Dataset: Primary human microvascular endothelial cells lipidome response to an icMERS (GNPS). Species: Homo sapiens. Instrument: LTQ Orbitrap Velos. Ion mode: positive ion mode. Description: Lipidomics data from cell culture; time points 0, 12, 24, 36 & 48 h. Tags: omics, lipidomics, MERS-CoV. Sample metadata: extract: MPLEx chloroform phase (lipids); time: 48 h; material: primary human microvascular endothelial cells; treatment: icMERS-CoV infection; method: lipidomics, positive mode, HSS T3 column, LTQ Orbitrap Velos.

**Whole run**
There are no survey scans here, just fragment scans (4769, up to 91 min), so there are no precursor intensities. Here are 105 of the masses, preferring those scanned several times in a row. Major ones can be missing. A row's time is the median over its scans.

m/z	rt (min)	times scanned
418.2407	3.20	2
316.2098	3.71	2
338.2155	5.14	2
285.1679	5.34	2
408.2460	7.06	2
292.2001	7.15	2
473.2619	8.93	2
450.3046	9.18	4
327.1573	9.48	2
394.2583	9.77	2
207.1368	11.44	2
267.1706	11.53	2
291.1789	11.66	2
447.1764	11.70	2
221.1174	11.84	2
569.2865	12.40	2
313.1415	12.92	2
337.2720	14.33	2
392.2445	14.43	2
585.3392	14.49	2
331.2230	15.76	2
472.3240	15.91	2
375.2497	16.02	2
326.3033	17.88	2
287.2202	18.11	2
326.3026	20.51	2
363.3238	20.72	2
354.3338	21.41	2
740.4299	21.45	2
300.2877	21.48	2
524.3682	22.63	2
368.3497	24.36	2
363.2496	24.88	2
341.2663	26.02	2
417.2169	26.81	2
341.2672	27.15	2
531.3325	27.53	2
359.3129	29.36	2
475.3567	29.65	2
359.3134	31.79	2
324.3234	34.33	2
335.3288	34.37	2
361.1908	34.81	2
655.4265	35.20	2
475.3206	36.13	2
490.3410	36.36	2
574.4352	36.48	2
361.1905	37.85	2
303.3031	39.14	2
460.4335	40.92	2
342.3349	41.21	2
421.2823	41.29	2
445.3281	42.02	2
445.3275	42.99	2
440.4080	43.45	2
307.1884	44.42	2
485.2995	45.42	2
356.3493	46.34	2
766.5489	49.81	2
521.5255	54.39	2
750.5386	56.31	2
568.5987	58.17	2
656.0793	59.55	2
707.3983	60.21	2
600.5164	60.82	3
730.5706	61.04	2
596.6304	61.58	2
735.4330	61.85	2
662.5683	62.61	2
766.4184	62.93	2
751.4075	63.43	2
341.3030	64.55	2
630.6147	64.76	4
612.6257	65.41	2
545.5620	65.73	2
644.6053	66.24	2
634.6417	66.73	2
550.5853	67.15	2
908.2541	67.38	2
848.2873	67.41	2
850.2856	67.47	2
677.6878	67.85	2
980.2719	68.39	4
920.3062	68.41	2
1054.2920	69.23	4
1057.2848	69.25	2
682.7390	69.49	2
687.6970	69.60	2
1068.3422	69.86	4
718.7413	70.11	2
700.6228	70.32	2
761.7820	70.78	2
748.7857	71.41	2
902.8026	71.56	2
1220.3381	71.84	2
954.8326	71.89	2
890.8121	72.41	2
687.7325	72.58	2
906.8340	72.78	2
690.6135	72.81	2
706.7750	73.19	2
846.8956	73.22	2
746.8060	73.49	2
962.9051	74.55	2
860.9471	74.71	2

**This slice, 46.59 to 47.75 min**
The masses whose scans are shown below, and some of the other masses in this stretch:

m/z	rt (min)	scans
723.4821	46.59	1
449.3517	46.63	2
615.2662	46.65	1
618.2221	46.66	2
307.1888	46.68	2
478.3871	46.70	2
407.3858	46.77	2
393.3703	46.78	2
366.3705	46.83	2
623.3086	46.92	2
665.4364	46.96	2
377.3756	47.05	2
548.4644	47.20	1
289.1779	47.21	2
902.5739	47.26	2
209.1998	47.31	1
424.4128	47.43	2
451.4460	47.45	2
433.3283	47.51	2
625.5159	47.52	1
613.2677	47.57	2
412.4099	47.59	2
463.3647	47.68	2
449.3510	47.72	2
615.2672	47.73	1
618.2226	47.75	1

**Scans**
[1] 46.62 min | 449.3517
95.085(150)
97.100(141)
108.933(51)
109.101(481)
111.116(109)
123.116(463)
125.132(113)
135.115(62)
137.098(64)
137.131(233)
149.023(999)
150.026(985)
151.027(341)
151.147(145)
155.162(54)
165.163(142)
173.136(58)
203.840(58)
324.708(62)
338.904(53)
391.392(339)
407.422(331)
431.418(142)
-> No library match. No formula scored well. Fragments with one fitting formula: 165.163 C12H21+, 151.147 C11H19+, 137.131 C10H17+, 125.132 C9H17+, 123.116 C9H15+, 111.116 C8H15+, 109.101 C8H13+, 97.100 C7H13+, 95.085 C7H11+.

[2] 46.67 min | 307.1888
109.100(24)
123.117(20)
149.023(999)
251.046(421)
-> Ion formula probably C18H27O4+. Another ion of the same compound would help confirm this. Confidence 0.77.
Peak formulas, by exact mass:
149.023 C8H5O3+

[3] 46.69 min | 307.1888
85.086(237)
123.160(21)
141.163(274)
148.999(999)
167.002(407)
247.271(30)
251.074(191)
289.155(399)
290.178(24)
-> Composition C18H27O4+; not identified further. A better scan would help confirm this. Much of the strong signal is not assigned to this ion.

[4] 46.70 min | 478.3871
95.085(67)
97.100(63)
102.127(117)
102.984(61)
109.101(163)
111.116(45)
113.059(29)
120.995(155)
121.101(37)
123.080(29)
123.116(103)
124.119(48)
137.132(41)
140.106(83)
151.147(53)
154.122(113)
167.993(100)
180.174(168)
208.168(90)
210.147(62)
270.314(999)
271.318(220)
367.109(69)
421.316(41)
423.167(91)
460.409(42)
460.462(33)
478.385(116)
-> Ion formula probably C29H52NO4+. Confidence 0.57.
Peak formulas, by exact mass:
95.085 C7H11+
97.100 C7H13+
102.127 C6H16N+
109.101 C8H13+
111.116 C8H15+
123.116 C9H15+
137.132 C10H17+
140.106 C8H14NO+
151.147 C11H19+
154.122 C9H16NO+
180.174 C12H22N+
210.147 C12H20NO2+
270.314 C18H40N+
478.385 precursor

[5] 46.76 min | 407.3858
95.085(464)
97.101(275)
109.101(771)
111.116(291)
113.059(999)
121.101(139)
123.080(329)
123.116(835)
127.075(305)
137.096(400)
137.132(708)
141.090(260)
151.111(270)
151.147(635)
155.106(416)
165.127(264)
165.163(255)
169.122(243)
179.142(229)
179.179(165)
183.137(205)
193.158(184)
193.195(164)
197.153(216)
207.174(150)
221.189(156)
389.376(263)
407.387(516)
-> Composition C27H51O2+; not identified further. Confidence 0.94.
Peak formulas, by exact mass:
95.085 C7H11+
97.101 C7H13+
109.101 C8H13+
111.116 C8H15+
113.059 C6H9O2+
121.101 C9H13+
123.080 C8H11O+
123.116 C9H15+
127.075 C7H11O2+
137.096 C9H13O+
137.132 C10H17+
141.090 C8H13O2+
151.111 C10H15O+
151.147 C11H19+
155.106 C9H15O2+
165.127 C11H17O+
165.163 C12H21+
169.122 C10H17O2+
179.142 C12H19O+
179.179 C13H23+
183.137 C11H19O2+
193.158 C13H21O+
193.195 C14H25+
197.153 C12H21O2+
207.174 C14H23O+
221.189 C15H25O+
389.376 C27H49O+ loss of H2O
407.387 precursor

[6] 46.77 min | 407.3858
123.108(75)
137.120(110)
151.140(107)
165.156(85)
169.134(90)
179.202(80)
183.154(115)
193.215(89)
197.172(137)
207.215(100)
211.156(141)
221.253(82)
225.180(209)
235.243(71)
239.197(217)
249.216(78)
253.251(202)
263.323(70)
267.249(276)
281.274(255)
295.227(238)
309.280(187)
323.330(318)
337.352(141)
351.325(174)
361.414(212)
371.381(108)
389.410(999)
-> Composition C27H51O2+; not identified further. A better scan would help confirm this. Much of the strong signal is not assigned to this ion.

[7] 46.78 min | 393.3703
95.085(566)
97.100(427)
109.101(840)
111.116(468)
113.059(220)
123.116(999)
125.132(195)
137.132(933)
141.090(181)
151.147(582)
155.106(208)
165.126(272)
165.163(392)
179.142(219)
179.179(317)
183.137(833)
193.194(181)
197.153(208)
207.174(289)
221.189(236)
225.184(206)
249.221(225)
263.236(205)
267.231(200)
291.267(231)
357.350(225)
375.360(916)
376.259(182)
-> Ion formula probably C26H49O2+. Confidence 0.82.
Peak formulas, by exact mass:
95.085 C7H11+
97.100 C7H13+
109.101 C8H13+
111.116 C8H15+
113.059 C6H9O2+
123.116 C9H15+
125.132 C9H17+
137.132 C10H17+
141.090 C8H13O2+
151.147 C11H19+
155.106 C9H15O2+
165.126 C11H17O+
165.163 C12H21+
179.142 C12H19O+
179.179 C13H23+
183.137 C11H19O2+
193.194 C14H25+
197.153 C12H21O2+
207.174 C14H23O+
221.189 C15H25O+
225.184 C14H25O2+
249.221 C17H29O+
263.236 C18H31O+
267.231 C17H31O2+
291.267 C20H35O+
357.350 C26H45+ loss of 2 H2O
375.360 C26H47O+ loss of H2O

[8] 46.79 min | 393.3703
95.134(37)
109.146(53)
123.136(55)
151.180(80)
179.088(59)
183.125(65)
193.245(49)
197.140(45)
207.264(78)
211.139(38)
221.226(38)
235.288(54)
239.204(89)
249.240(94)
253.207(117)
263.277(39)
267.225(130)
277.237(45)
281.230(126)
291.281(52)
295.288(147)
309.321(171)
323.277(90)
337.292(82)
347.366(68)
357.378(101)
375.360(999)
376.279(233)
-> Tentatively the lipid FA 26:2 (C26H48O2, [M+H]+).

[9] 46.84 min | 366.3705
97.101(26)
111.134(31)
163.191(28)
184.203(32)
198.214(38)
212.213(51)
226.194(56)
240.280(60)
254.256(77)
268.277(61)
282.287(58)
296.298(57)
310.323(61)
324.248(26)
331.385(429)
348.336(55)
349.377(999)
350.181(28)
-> Composition C24H48NO+; not identified further. A better scan would help confirm this. Much of the strong signal is not assigned to this ion.

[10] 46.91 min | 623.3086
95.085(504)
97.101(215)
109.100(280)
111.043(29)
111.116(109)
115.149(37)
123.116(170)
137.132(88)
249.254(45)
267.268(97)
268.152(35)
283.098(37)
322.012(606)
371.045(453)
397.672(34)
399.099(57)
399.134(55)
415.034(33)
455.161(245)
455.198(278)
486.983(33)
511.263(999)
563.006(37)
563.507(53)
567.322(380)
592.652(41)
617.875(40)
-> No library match. No formula scored well. Fragments with one fitting formula: 137.132 C10H17+, 123.116 C9H15+, 111.116 C8H15+, 109.100 C8H13+, 97.101 C7H13+, 95.085 C7H11+.

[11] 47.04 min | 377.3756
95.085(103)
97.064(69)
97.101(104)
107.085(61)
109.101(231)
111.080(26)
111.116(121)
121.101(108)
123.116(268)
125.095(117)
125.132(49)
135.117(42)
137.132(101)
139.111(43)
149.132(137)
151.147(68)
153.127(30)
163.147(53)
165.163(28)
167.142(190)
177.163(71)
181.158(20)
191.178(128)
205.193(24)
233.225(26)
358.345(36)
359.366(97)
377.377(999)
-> Ion formula probably C26H49O+. Confidence 0.81.
Peak formulas, by exact mass:
95.085 C7H11+
97.064 C6H9O+
97.101 C7H13+
107.085 C8H11+
109.101 C8H13+
111.080 C7H11O+
111.116 C8H15+
121.101 C9H13+
123.116 C9H15+
125.095 C8H13O+
125.132 C9H17+
135.117 C10H15+
137.132 C10H17+
139.111 C9H15O+
149.132 C11H17+
151.147 C11H19+
153.127 C10H17O+
163.147 C12H19+
165.163 C12H21+
167.142 C11H19O+
177.163 C13H21+
181.158 C12H21O+
191.178 C14H23+
205.193 C15H25+
233.225 C17H29+
359.366 C26H47+ loss of H2O
377.377 precursor

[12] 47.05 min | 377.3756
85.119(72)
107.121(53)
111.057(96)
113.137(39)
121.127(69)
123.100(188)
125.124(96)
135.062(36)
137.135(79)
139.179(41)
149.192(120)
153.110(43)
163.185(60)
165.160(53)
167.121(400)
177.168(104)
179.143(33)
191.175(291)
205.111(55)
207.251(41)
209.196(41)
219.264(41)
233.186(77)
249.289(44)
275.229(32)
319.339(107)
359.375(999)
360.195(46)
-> Ion formula probably C26H49O+. A better scan would help confirm this. Much of the strong signal is not assigned to this ion.

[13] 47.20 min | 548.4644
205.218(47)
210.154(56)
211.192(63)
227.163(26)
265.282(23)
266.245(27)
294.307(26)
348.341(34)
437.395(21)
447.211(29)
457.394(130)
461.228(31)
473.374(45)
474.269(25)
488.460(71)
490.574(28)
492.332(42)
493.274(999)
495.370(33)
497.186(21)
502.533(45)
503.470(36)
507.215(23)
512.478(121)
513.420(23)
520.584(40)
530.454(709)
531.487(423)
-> Ion formula probably C34H62NO4+. Much of the strong signal is not assigned to this ion.

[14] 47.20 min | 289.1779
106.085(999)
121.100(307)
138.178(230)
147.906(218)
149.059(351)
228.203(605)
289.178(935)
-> Ion formula probably C18H25O3+.

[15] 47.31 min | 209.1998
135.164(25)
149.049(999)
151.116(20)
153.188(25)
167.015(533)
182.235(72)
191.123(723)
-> Composition C13H25N2+; not identified further. A better scan would help confirm this. Much of the strong signal is not assigned to this ion.

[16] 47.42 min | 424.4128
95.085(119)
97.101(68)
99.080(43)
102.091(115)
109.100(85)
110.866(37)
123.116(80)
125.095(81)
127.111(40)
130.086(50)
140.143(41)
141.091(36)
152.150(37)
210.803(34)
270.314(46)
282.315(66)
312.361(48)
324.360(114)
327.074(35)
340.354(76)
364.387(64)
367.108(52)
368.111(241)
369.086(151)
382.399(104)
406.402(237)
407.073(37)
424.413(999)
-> Ion formula probably C27H54NO2+. A better scan would help confirm this. Confidence 0.73.
Peak formulas, by exact mass:
95.085 C7H11+
97.101 C7H13+
99.080 C6H11O+
102.091 C5H12NO+
109.100 C8H13+
123.116 C9H15+
125.095 C8H13O+
127.111 C8H15O+
130.086 C6H12NO2+
140.143 C9H18N+
141.091 C8H13O2+
270.314 C18H40N+
282.315 C19H40N+
312.361 C21H46N+
324.360 C22H46N+
406.402 C27H52NO+ loss of H2O
424.413 precursor

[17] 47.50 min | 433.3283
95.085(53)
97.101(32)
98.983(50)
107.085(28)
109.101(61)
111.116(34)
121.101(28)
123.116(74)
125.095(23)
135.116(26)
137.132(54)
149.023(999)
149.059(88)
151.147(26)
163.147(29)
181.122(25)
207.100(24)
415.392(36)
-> Likely formula C27H44O4 ([M+H]+, ion C27H45O4+). Confidence 0.86. Likely class: Benzene and substituted derivatives.
Peak formulas, by exact mass:
95.085 C7H11+
109.101 C8H13+
123.116 C9H15+
137.132 C10H17+
149.023 C8H5O3+
149.059 C9H9O2+

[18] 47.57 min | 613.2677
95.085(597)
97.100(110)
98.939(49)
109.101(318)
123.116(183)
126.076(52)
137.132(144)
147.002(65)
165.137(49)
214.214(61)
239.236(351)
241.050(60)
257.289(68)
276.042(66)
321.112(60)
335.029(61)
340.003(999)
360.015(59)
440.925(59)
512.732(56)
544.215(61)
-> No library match. No formula scored well. Fragments with one fitting formula: 137.132 C10H17+, 123.116 C9H15+, 109.101 C8H13+, 97.100 C7H13+, 95.085 C7H11+.

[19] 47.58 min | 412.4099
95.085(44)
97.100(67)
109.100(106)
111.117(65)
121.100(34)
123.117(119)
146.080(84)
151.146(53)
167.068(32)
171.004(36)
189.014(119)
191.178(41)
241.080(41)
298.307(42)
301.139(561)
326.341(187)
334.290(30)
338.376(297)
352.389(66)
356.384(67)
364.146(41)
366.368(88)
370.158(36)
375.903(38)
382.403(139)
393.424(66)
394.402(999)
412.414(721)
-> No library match. No formula scored well. Fragments with one fitting formula: 146.080 C6H12NO3+, 123.117 C9H15+, 111.117 C8H15+, 109.100 C8H13+, 97.100 C7H13+.

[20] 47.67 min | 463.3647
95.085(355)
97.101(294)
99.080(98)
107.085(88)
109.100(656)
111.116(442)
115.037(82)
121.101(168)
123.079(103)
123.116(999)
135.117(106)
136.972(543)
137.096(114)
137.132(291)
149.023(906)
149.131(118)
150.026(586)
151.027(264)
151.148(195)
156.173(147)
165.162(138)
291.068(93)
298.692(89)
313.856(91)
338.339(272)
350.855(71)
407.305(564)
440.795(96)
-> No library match. No formula scored well. Fragments with one fitting formula: 165.162 C12H21+, 151.148 C11H19+, 149.131 C11H17+, 137.132 C10H17+, 137.096 C9H13O+, 135.117 C10H15+, 123.116 C9H15+, 121.101 C9H13+, 111.116 C8H15+, 109.100 C8H13+, 107.085 C8H11+, 99.080 C6H11O+, 97.101 C7H13+, 95.085 C7H11+.

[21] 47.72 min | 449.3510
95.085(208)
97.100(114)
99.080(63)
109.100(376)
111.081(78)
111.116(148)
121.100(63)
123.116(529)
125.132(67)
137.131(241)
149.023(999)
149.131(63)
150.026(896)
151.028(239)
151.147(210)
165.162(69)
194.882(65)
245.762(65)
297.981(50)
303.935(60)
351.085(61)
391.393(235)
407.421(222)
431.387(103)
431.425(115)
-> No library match. No formula scored well. Fragments with one fitting formula: 151.147 C11H19+, 137.131 C10H17+, 125.132 C9H17+, 123.116 C9H15+, 121.100 C9H13+, 111.116 C8H15+, 111.081 C7H11O+, 109.100 C8H13+, 97.100 C7H13+, 95.085 C7H11+.

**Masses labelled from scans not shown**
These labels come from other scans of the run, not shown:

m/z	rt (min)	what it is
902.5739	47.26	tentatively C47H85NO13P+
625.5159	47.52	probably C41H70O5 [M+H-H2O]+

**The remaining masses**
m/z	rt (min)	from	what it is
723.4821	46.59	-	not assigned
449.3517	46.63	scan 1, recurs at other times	not assigned (perhaps background, or a peak's tail)
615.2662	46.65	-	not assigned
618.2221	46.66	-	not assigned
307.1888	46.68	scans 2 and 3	tentatively C18H27O4+
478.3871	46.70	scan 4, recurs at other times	tentatively C29H52NO4+ (perhaps background, or a peak's tail)
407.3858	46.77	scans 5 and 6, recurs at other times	C27H51O2+ (perhaps background, or a peak's tail)
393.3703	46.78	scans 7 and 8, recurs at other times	tentatively FA 26:2, C26H48O2 [M+H]+ (perhaps background, or a peak's tail)
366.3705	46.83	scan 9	probably C24H48NO+ (the spectrum may be mixed)
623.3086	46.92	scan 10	not assigned
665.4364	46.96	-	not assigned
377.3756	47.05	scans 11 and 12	tentatively C26H49O+
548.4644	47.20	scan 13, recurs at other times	tentatively C34H62NO4+ (the spectrum may be mixed) (perhaps background, or a peak's tail)
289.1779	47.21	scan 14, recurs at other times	tentatively C18H25O3+ (perhaps background, or a peak's tail)
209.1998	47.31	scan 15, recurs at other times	probably C13H25N2+ (the spectrum may be mixed) (perhaps background, or a peak's tail)
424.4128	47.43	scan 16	tentatively C27H54NO2+
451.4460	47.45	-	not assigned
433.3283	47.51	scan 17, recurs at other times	probably C27H44O4 [M+H]+ (perhaps background, or a peak's tail)
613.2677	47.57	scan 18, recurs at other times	not assigned (perhaps background, or a peak's tail)
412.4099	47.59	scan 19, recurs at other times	not assigned (perhaps background, or a peak's tail)
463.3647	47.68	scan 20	not assigned
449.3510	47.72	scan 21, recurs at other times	not assigned (perhaps background, or a peak's tail)
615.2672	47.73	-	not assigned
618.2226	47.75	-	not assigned